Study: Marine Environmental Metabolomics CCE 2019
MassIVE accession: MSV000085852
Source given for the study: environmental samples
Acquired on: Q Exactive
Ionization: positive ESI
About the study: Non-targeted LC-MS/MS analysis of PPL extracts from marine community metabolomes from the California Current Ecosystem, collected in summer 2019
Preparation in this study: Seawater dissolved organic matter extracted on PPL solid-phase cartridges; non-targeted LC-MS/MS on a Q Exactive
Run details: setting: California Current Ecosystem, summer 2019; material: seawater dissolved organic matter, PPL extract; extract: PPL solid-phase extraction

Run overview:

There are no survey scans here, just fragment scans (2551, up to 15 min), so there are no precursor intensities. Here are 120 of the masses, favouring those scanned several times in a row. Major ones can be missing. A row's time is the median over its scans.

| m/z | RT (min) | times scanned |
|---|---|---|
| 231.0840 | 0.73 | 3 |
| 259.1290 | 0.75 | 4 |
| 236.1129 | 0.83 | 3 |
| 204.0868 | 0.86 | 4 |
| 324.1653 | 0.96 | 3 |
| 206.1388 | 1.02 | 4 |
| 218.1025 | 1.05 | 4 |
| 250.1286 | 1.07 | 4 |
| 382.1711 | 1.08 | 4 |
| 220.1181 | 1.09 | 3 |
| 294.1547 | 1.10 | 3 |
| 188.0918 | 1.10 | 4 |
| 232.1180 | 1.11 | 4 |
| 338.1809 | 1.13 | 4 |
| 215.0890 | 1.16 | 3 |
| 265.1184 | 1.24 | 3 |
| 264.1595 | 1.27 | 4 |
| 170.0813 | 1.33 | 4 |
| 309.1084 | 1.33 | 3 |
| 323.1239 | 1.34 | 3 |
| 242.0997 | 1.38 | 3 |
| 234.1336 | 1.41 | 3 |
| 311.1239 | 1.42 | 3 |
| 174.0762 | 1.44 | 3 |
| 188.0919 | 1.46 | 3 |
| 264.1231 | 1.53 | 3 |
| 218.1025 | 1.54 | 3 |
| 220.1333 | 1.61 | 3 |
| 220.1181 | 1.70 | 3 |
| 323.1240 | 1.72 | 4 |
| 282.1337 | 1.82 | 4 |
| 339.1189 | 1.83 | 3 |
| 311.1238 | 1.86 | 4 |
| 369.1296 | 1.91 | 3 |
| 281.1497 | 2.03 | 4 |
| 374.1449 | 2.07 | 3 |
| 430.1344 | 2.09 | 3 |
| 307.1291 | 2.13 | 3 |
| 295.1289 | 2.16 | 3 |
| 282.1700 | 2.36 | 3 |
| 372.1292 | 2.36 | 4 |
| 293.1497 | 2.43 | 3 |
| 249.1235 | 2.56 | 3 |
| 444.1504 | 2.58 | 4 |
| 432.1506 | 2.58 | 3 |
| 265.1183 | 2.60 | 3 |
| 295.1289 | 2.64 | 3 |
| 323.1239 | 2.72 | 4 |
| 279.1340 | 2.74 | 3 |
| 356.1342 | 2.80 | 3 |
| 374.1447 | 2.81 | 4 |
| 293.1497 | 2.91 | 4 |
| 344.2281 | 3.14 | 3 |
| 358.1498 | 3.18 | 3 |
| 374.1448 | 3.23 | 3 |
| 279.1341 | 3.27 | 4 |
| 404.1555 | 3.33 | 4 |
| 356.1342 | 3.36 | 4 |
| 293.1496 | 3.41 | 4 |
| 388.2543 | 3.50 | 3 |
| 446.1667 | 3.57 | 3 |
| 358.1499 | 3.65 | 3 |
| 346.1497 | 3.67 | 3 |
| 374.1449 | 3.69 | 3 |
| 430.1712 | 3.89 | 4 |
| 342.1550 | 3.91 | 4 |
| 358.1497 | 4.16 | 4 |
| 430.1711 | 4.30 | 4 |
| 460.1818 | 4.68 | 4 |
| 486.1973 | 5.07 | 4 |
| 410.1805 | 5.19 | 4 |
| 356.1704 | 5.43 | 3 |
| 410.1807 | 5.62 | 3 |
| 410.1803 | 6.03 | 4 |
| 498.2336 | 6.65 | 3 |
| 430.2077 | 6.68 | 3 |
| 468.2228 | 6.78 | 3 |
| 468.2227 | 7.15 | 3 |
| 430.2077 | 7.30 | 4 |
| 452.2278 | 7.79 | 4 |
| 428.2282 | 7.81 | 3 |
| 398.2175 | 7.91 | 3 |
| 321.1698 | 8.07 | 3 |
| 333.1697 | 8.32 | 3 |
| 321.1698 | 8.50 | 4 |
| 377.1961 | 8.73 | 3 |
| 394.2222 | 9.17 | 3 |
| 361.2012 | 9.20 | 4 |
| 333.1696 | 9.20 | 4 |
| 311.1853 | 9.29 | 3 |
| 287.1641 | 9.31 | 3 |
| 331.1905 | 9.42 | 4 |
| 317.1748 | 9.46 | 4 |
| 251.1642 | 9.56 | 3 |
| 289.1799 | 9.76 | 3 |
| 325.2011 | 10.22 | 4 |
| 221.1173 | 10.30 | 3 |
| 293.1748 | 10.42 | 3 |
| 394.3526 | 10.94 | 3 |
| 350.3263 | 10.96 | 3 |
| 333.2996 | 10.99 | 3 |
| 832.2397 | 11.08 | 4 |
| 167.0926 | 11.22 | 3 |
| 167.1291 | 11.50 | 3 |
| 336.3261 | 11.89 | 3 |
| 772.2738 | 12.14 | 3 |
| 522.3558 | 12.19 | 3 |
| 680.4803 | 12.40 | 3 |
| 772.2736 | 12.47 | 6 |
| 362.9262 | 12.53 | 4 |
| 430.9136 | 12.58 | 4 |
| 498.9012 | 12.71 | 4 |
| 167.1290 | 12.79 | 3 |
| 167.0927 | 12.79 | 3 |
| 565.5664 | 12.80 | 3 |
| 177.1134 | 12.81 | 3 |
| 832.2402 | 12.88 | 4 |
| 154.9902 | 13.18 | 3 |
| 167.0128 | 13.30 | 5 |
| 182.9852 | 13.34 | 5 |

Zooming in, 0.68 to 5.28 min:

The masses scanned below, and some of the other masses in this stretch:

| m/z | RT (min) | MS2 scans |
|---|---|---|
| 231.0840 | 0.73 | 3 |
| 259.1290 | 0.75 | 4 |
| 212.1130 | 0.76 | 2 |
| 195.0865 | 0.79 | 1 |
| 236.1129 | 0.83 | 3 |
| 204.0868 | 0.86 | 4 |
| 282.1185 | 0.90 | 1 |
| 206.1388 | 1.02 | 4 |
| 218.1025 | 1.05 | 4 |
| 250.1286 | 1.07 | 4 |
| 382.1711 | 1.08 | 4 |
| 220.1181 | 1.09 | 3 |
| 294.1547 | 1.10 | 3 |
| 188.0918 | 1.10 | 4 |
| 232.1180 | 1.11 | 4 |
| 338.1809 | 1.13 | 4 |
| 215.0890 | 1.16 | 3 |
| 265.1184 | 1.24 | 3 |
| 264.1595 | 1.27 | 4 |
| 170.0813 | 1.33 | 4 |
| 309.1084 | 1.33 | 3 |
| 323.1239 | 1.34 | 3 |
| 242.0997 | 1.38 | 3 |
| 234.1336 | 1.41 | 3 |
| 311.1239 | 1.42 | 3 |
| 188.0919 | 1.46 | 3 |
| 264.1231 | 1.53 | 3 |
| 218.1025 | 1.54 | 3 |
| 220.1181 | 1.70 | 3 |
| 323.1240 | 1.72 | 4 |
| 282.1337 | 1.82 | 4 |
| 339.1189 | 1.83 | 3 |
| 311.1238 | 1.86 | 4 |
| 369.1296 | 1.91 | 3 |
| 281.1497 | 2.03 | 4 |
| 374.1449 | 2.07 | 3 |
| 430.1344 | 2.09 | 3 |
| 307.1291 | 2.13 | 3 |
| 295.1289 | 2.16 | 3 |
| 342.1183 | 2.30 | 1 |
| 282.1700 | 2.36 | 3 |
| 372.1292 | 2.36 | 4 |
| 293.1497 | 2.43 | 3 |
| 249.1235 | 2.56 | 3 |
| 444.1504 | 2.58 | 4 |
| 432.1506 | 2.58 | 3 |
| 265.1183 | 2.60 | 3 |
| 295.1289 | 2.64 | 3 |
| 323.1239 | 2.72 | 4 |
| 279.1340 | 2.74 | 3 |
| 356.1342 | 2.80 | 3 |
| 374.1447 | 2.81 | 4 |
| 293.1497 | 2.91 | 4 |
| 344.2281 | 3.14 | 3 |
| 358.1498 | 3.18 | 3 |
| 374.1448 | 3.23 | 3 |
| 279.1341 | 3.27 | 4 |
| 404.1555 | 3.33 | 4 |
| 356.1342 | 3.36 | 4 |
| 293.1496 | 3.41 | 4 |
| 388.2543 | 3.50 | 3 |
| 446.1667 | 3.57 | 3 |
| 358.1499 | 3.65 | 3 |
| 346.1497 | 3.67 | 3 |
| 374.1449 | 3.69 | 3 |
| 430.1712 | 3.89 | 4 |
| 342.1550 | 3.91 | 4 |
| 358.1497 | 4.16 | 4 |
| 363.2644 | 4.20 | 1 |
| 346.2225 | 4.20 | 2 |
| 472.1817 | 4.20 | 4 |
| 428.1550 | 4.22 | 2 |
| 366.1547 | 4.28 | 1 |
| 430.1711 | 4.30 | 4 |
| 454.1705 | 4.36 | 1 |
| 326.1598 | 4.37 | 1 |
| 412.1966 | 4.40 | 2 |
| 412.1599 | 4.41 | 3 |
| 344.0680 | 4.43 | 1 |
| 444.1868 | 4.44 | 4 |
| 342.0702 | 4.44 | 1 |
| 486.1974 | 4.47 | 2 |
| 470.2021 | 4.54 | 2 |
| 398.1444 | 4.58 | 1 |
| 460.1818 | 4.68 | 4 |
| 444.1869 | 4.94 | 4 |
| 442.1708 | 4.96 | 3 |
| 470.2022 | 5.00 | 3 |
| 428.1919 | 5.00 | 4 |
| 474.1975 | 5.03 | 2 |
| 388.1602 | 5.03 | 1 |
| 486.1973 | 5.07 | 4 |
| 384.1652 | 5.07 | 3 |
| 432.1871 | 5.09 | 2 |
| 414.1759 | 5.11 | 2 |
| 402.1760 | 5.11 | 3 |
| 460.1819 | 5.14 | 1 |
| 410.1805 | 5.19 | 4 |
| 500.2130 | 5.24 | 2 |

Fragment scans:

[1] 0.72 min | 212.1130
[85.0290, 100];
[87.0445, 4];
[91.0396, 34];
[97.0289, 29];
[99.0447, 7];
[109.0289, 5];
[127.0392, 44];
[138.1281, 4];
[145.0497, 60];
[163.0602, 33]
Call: Tentatively Methyl beta-galactoside, COC1OC(CO)C(O)C(O)C1O or a related isomer (C7H14O6, [M+NH4]+). Class: Organooxygen compounds.
Peak assignments: 85.0290: C4H5O2+ | 91.0396: C3H7O3+ | 97.0289: C5H5O2+ | 99.0447: C5H7O2+ | 109.0289: C6H5O2+ | 127.0392: C6H7O3+ | 145.0497: C6H9O4+ | 163.0602: C6H11O5+

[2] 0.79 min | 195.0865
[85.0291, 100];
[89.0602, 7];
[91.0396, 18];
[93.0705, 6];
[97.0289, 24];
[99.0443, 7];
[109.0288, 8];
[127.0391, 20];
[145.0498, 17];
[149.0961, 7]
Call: Comes out with scan 1, and the two masses fit one molecule, C7H14O6, as [M+NH4]+ there and [M+H]+ here. So this ion is probably C7H15O6+.
Peak assignments: 85.0291: C4H5O2+ | 89.0602: C4H9O2+ | 91.0396: C3H7O3+ | 97.0289: C5H5O2+ | 99.0443: C5H7O2+ | 109.0288: C6H5O2+ | 127.0391: C6H7O3+ | 145.0498: C6H9O4+
Ranked candidates for C7H14O6 [M+H]+: Methyl beta-galactoside, COC1OC(CO)C(O)C(O)C1O, p=0.43 | 2-(hydroxymethyl)-5-methoxyoxane-3,4,5-triol, COC1(O)COC(CO)C(O)C1O, p=0.04 | not listed, p=0.53

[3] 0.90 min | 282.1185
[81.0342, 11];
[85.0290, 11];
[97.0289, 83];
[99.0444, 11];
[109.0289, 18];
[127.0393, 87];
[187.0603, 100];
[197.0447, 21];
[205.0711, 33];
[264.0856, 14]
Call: Likely formula C10H16O8 ([M+NH4]+, ion C10H20NO8+).
Peak assignments: 81.0342: C5H5O+ | 85.0290: C4H5O2+ | 97.0289: C5H5O2+ | 99.0444: C5H7O2+ | 109.0289: C6H5O2+ | 127.0393: C6H7O3+ | 187.0603: C8H11O5+ | 197.0447: C9H9O5+ | 205.0711: C8H13O6+

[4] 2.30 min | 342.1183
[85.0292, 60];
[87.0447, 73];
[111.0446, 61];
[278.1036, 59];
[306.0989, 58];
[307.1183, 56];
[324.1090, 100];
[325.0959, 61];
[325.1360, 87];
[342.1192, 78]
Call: Composition C15H20NO8+; not identified further.
Peak assignments: 85.0292: C4H5O2+ | 87.0447: C4H7O2+ | 111.0446: C6H7O2+ | 278.1036: C14H16NO5+ | 306.0989: C15H16NO6+ | 324.1090: C15H18NO7+ | 342.1192: precursor

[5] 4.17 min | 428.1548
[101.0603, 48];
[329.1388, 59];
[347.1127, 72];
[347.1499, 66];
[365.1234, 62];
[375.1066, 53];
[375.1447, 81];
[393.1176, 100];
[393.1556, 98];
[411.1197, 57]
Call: Likely formula C19H22O10 ([M+NH4]+, ion C19H26NO10+).

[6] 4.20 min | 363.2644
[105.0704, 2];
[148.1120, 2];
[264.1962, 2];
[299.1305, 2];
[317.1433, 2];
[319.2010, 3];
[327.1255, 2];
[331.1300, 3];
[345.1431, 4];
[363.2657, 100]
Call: Tentative composition C21H35N2O3+. A better scan would help confirm this.

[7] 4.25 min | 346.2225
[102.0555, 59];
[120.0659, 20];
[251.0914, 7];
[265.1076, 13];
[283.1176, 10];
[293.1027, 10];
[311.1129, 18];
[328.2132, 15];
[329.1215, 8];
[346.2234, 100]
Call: Likely formula C17H31NO6 ([M+H]+, ion C17H32NO6+).
Peak assignments: 102.0555: C4H8NO2+ | 120.0659: C4H10NO3+ | 328.2132: C17H30NO5+ | 346.2234: precursor
Ranked candidates for C17H31NO6 [M+H]+: CC(O)C(NC(=O)CCCCCCCCCCCC(=O)O)C(=O)O, p=0.18 | not listed, p=0.82

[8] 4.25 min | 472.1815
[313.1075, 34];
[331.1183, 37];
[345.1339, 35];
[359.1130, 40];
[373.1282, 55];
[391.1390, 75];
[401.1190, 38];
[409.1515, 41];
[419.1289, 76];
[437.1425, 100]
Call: Likely formula C21H26O11 ([M+NH4]+, ion C21H30NO11+).

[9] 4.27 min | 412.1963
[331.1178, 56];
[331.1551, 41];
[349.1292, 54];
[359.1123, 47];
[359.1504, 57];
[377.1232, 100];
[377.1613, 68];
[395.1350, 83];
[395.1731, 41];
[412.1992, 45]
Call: Likely formula C20H26O8 ([M+NH4]+, ion C20H30NO8+).
Peak assignments: 331.1178: C18H19O6+ | 331.1551: C19H23O5+ | 349.1292: C18H21O7+ | 359.1504: C20H23O6+ | 377.1613: C20H25O7+ | 412.1992: precursor

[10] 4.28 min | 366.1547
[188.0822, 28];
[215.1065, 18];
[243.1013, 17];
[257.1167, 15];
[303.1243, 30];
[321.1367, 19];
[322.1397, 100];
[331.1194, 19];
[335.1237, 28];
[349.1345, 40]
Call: Neutral losses: H2O + NH3 to 331.1194.

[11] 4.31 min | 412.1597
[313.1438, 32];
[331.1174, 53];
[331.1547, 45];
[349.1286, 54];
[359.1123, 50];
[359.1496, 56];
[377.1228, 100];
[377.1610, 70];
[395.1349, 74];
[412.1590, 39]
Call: Likely formula C19H22O9 ([M+NH4]+, ion C19H26NO9+).

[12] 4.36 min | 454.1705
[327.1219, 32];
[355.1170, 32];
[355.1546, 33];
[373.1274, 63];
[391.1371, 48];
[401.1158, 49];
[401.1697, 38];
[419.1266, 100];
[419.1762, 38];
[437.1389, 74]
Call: Tentative composition C21H28NO10+. A better scan would help confirm this.

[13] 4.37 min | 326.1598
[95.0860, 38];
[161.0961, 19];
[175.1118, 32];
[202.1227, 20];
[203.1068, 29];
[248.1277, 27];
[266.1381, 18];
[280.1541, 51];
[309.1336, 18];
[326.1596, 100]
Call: Likely formula C16H23NO6 ([M+H]+, ion C16H24NO6+). Class: Carboxylic acids and derivatives.
Peak assignments: 95.0860: C7H11+ | 161.0961: C11H13O+ | 175.1118: C12H15O+ | 202.1227: C13H16NO+ | 203.1068: C13H15O2+ | 309.1336: C16H21O6+ | 326.1596: precursor

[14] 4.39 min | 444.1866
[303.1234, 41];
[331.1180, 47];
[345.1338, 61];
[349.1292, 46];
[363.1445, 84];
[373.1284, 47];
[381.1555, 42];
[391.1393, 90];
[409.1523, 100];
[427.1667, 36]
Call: Likely formula C20H26O10 ([M+NH4]+, ion C20H30NO10+).
Peak assignments: 303.1234: C17H19O5+ | 331.1180: C18H19O6+ | 345.1338: C19H21O6+ | 349.1292: C18H21O7+ | 363.1445: C19H23O7+ | 373.1284: C20H21O7+ | 381.1555: C19H25O8+ | 391.1393: C20H23O8+

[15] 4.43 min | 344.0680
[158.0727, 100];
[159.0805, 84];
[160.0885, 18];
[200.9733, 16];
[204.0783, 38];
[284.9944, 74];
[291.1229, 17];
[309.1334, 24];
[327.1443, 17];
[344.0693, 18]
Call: Probably not a sample metabolite as such: calcium adduct ion, CaC9H22NO8S+.

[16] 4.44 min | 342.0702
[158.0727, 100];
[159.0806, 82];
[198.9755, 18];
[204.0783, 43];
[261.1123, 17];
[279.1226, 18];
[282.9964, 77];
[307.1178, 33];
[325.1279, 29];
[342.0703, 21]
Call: Tentative composition C15H21BrNO3+.
Peak assignments: 158.0727: C11H10O+• | 159.0806: C11H11O+ | 198.9755: C8H8BrO+ | 204.0783: C12H12O3+• | 342.0703: precursor

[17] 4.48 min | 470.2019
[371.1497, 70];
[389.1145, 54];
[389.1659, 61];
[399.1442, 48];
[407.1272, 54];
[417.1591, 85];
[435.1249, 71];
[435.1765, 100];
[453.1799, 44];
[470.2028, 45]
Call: Likely formula C22H28O10 ([M+NH4]+, ion C22H32NO10+).

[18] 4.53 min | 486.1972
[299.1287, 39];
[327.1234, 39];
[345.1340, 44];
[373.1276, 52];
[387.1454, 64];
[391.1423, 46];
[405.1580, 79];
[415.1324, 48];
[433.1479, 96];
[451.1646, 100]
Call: Composition C22H32NO11+; not identified further.

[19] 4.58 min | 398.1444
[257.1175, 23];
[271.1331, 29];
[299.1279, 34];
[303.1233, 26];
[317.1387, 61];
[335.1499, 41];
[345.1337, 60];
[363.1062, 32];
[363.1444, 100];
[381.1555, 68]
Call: Composition C18H24NO9+; not identified further.

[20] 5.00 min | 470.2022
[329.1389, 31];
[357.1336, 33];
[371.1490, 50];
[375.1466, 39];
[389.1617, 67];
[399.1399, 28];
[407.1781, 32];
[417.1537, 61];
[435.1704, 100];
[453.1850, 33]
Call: Likely formula C22H28O10 ([M+NH4]+, ion C22H32NO10+).

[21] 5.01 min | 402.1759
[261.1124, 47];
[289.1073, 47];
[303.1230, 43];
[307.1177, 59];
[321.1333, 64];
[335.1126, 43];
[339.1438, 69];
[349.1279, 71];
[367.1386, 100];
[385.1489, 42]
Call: Likely formula C18H24O9 ([M+NH4]+, ion C18H28NO9+).

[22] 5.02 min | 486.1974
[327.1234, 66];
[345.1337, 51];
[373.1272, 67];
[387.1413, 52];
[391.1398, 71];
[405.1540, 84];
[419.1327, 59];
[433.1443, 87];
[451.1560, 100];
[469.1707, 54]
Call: Composition C22H32NO11+; not identified further.

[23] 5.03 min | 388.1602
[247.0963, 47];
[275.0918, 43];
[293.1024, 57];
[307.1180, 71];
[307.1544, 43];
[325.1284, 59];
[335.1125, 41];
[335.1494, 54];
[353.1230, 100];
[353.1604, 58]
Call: Likely formula C17H22O9 ([M+NH4]+, ion C17H26NO9+).

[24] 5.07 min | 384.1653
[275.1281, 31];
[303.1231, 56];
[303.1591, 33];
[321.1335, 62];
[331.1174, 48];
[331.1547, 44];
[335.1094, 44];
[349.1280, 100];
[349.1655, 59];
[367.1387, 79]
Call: Likely formula C18H22O8 ([M+NH4]+, ion C18H26NO8+).

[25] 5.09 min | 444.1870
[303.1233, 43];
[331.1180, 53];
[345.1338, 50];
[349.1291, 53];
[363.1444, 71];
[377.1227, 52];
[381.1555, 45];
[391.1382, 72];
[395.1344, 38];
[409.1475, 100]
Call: Likely formula C20H26O10 ([M+NH4]+, ion C20H30NO10+).
Peak assignments: 303.1233: C17H19O5+ | 331.1180: C18H19O6+ | 345.1338: C19H21O6+ | 349.1291: C18H21O7+ | 363.1444: C19H23O7+ | 381.1555: C19H25O8+ | 395.1344: C19H23O9+

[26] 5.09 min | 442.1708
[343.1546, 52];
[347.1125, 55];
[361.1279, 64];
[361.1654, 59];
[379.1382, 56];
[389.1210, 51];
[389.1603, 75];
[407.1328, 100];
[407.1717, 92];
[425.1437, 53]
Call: Likely formula C20H24O10 ([M+NH4]+, ion C20H28NO10+).

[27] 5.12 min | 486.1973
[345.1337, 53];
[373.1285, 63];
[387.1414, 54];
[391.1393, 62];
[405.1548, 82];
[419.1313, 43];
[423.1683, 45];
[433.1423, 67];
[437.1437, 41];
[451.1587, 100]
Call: Likely formula C22H28O11 ([M+NH4]+, ion C22H32NO11+).

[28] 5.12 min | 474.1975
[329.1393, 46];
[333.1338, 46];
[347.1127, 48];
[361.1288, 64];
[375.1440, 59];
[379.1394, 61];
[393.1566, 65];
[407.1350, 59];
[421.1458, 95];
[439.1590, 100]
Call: Likely formula C21H28O11 ([M+NH4]+, ion C21H32NO11+).
Peak assignments: 329.1393: C19H21O5+ | 333.1338: C18H21O6+ | 361.1288: C19H21O7+ | 379.1394: C19H23O8+ | 393.1566: C20H25O8+ | 407.1350: C20H23O9+

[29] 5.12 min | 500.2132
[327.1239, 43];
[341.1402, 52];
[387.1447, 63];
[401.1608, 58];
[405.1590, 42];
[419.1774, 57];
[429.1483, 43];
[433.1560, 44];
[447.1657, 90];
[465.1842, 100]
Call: Composition C23H34NO11+; not identified further. A better scan would help confirm this.
Peak assignments: 341.1402: C20H21O5+ | 387.1447: C21H23O7+ | 401.1608: C22H25O7+ | 447.1657: C23H27O9+

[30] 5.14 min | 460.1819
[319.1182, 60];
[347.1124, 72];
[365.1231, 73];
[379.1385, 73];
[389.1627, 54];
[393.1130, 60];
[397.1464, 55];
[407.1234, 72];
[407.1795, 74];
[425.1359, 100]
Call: Composition C20H30NO11+; not identified further.

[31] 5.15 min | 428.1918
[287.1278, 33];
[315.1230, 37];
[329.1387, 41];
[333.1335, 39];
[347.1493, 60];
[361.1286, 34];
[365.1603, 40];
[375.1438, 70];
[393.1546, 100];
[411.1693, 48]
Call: Likely formula C20H26O9 ([M+NH4]+, ion C20H30NO9+).

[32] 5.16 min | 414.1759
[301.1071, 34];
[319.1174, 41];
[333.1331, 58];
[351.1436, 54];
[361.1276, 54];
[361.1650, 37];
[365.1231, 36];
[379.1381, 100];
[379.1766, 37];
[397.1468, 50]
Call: Likely formula C19H24O9 ([M+NH4]+, ion C19H28NO9+).

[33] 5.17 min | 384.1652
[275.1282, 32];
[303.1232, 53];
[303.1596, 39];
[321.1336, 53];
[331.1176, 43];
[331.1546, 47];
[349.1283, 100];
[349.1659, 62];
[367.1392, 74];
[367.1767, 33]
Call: Likely formula C18H22O8 ([M+NH4]+, ion C18H26NO8+).
Peak assignments: 275.1282: C16H19O4+ | 303.1232: C17H19O5+ | 321.1336: C17H21O6+ | 367.1392: C18H23O8+

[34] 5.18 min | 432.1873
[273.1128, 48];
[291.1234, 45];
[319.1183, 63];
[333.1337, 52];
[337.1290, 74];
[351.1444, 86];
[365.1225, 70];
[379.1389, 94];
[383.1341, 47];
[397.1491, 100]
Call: Likely formula C19H26O10 ([M+NH4]+, ion C19H30NO10+).
Peak assignments: 273.1128: C16H17O4+ | 291.1234: C16H19O5+ | 319.1183: C17H19O6+ | 333.1337: C18H21O6+ | 337.1290: C17H21O7+ | 351.1444: C18H23O7+ | 383.1341: C18H23O9+

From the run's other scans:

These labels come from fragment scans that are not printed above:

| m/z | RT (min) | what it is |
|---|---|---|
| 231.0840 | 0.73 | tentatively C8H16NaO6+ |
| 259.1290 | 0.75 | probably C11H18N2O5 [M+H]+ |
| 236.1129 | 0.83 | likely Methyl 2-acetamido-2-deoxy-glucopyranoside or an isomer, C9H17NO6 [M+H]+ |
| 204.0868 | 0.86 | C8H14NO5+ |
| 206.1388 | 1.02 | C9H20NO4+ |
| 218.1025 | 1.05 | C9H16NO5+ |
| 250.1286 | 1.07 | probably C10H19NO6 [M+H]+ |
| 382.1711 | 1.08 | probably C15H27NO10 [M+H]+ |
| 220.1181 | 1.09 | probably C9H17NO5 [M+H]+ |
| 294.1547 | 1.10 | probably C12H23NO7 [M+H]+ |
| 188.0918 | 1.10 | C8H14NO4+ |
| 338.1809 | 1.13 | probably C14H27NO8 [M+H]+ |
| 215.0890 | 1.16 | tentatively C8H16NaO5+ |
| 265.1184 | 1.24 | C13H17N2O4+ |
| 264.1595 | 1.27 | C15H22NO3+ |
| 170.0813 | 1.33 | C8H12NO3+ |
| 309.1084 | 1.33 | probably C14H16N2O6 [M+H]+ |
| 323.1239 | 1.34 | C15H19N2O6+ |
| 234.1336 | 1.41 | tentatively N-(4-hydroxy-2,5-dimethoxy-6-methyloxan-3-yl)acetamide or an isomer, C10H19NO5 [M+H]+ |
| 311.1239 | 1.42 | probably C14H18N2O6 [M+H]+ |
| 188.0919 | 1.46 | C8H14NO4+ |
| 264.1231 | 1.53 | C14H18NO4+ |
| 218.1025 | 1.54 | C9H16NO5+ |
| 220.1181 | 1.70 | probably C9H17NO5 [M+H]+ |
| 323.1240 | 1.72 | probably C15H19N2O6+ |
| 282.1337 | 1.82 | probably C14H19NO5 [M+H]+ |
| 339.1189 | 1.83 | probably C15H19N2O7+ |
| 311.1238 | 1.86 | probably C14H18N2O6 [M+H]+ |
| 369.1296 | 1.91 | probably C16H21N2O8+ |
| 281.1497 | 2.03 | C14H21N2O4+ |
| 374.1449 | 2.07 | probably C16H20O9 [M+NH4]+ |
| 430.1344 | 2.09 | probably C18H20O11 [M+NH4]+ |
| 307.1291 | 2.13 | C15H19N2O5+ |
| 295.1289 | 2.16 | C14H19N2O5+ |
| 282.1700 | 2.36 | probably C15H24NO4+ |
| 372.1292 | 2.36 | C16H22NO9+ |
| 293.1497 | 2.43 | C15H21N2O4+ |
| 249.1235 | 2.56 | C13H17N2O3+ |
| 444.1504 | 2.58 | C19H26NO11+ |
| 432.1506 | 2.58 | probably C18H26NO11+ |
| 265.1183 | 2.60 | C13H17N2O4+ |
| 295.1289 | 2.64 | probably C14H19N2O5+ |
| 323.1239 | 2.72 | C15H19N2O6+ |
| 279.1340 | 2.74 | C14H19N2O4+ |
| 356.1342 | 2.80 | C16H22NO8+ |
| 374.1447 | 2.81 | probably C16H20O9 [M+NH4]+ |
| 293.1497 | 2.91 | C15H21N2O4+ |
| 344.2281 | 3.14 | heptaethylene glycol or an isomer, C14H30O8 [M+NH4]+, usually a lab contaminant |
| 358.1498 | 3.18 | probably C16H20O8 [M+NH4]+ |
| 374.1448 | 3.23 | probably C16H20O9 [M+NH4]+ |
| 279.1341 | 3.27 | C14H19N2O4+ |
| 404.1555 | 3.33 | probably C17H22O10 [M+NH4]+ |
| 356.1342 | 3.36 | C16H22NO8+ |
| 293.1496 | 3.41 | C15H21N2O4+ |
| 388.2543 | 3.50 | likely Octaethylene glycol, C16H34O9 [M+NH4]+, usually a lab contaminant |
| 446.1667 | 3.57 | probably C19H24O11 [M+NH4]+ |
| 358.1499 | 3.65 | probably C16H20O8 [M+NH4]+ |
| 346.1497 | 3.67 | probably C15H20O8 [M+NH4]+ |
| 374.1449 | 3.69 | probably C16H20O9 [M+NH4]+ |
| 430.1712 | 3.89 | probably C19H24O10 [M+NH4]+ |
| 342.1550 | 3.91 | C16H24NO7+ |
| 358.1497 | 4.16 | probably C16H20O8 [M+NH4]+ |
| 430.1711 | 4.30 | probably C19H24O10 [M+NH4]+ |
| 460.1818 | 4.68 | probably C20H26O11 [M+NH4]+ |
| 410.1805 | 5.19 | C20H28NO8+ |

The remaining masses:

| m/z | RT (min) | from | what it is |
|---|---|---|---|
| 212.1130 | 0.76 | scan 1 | tentatively Methyl beta-galactoside or an isomer, C7H14O6 [M+NH4]+ |
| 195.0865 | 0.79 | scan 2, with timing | probably [M+H]+ of the molecule that gives 212.1130 (tentatively Methyl beta-galactoside or an isomer) |
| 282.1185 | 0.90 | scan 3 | probably C10H16O8 [M+NH4]+ |
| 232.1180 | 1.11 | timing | probably [M+H-H2O]+ of the molecule that gives 250.1286 (C10H19NO6) |
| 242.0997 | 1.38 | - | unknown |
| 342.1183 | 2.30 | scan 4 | C15H20NO8+ |
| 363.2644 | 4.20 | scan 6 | tentatively C21H35N2O3+ |
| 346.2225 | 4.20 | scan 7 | probably C17H31NO6 [M+H]+ |
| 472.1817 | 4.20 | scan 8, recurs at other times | probably C21H26O11 [M+NH4]+ (perhaps background, or a peak's tail) |
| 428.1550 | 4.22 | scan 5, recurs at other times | probably C19H22O10 [M+NH4]+ (perhaps background, or a peak's tail) |
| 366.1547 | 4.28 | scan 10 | unknown |
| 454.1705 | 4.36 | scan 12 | tentatively C21H28NO10+ |
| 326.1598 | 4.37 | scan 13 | probably C16H23NO6 [M+H]+ |
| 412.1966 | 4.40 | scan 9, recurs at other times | probably C20H26O8 [M+NH4]+ (perhaps background, or a peak's tail) |
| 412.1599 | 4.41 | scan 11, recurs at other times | probably C19H22O9 [M+NH4]+ (perhaps background, or a peak's tail) |
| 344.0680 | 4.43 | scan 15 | probably a calcium adduct ion |
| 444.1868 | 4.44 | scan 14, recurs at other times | probably C20H26O10 [M+NH4]+ (perhaps background, or a peak's tail) |
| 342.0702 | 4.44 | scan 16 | tentatively C15H21BrNO3+ |
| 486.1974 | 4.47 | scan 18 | probably C22H32NO11+ |
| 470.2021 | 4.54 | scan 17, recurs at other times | probably C22H28O10 [M+NH4]+ (perhaps background, or a peak's tail) |
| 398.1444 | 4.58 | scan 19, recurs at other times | probably C18H24NO9+ (perhaps background, or a peak's tail) |
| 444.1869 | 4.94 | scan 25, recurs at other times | probably C20H26O10 [M+NH4]+ (perhaps background, or a peak's tail) |
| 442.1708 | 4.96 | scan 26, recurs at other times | probably C20H24O10 [M+NH4]+ (perhaps background, or a peak's tail) |
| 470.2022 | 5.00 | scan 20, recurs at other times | probably C22H28O10 [M+NH4]+ (perhaps background, or a peak's tail) |
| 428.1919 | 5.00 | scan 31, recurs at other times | probably C20H26O9 [M+NH4]+ (perhaps background, or a peak's tail) |
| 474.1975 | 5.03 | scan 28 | probably C21H28O11 [M+NH4]+ |
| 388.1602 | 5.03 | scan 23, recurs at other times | probably C17H22O9 [M+NH4]+ (perhaps background, or a peak's tail) |
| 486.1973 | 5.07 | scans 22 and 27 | probably C22H28O11 [M+NH4]+ |
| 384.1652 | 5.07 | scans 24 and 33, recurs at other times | probably C18H22O8 [M+NH4]+ (perhaps background, or a peak's tail) |
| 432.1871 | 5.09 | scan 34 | probably C19H26O10 [M+NH4]+ |
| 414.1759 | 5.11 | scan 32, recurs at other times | probably C19H24O9 [M+NH4]+ (perhaps background, or a peak's tail) |
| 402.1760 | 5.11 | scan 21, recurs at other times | probably C18H24O9 [M+NH4]+ (perhaps background, or a peak's tail) |
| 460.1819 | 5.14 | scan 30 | probably C20H30NO11+ |
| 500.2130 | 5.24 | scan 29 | probably C23H34NO11+ |

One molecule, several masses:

- At 0.76 min, 2 masses probably come from one molecule, tentatively Methyl beta-galactoside or an isomer (C7H14O6): 212.1130 [M+NH4]+ and 195.0865 [M+H]+.
- At 1.07 min, 2 masses probably come from one molecule, C10H19NO6: 250.1286 [M+H]+ and 232.1180 [M+H-H2O]+.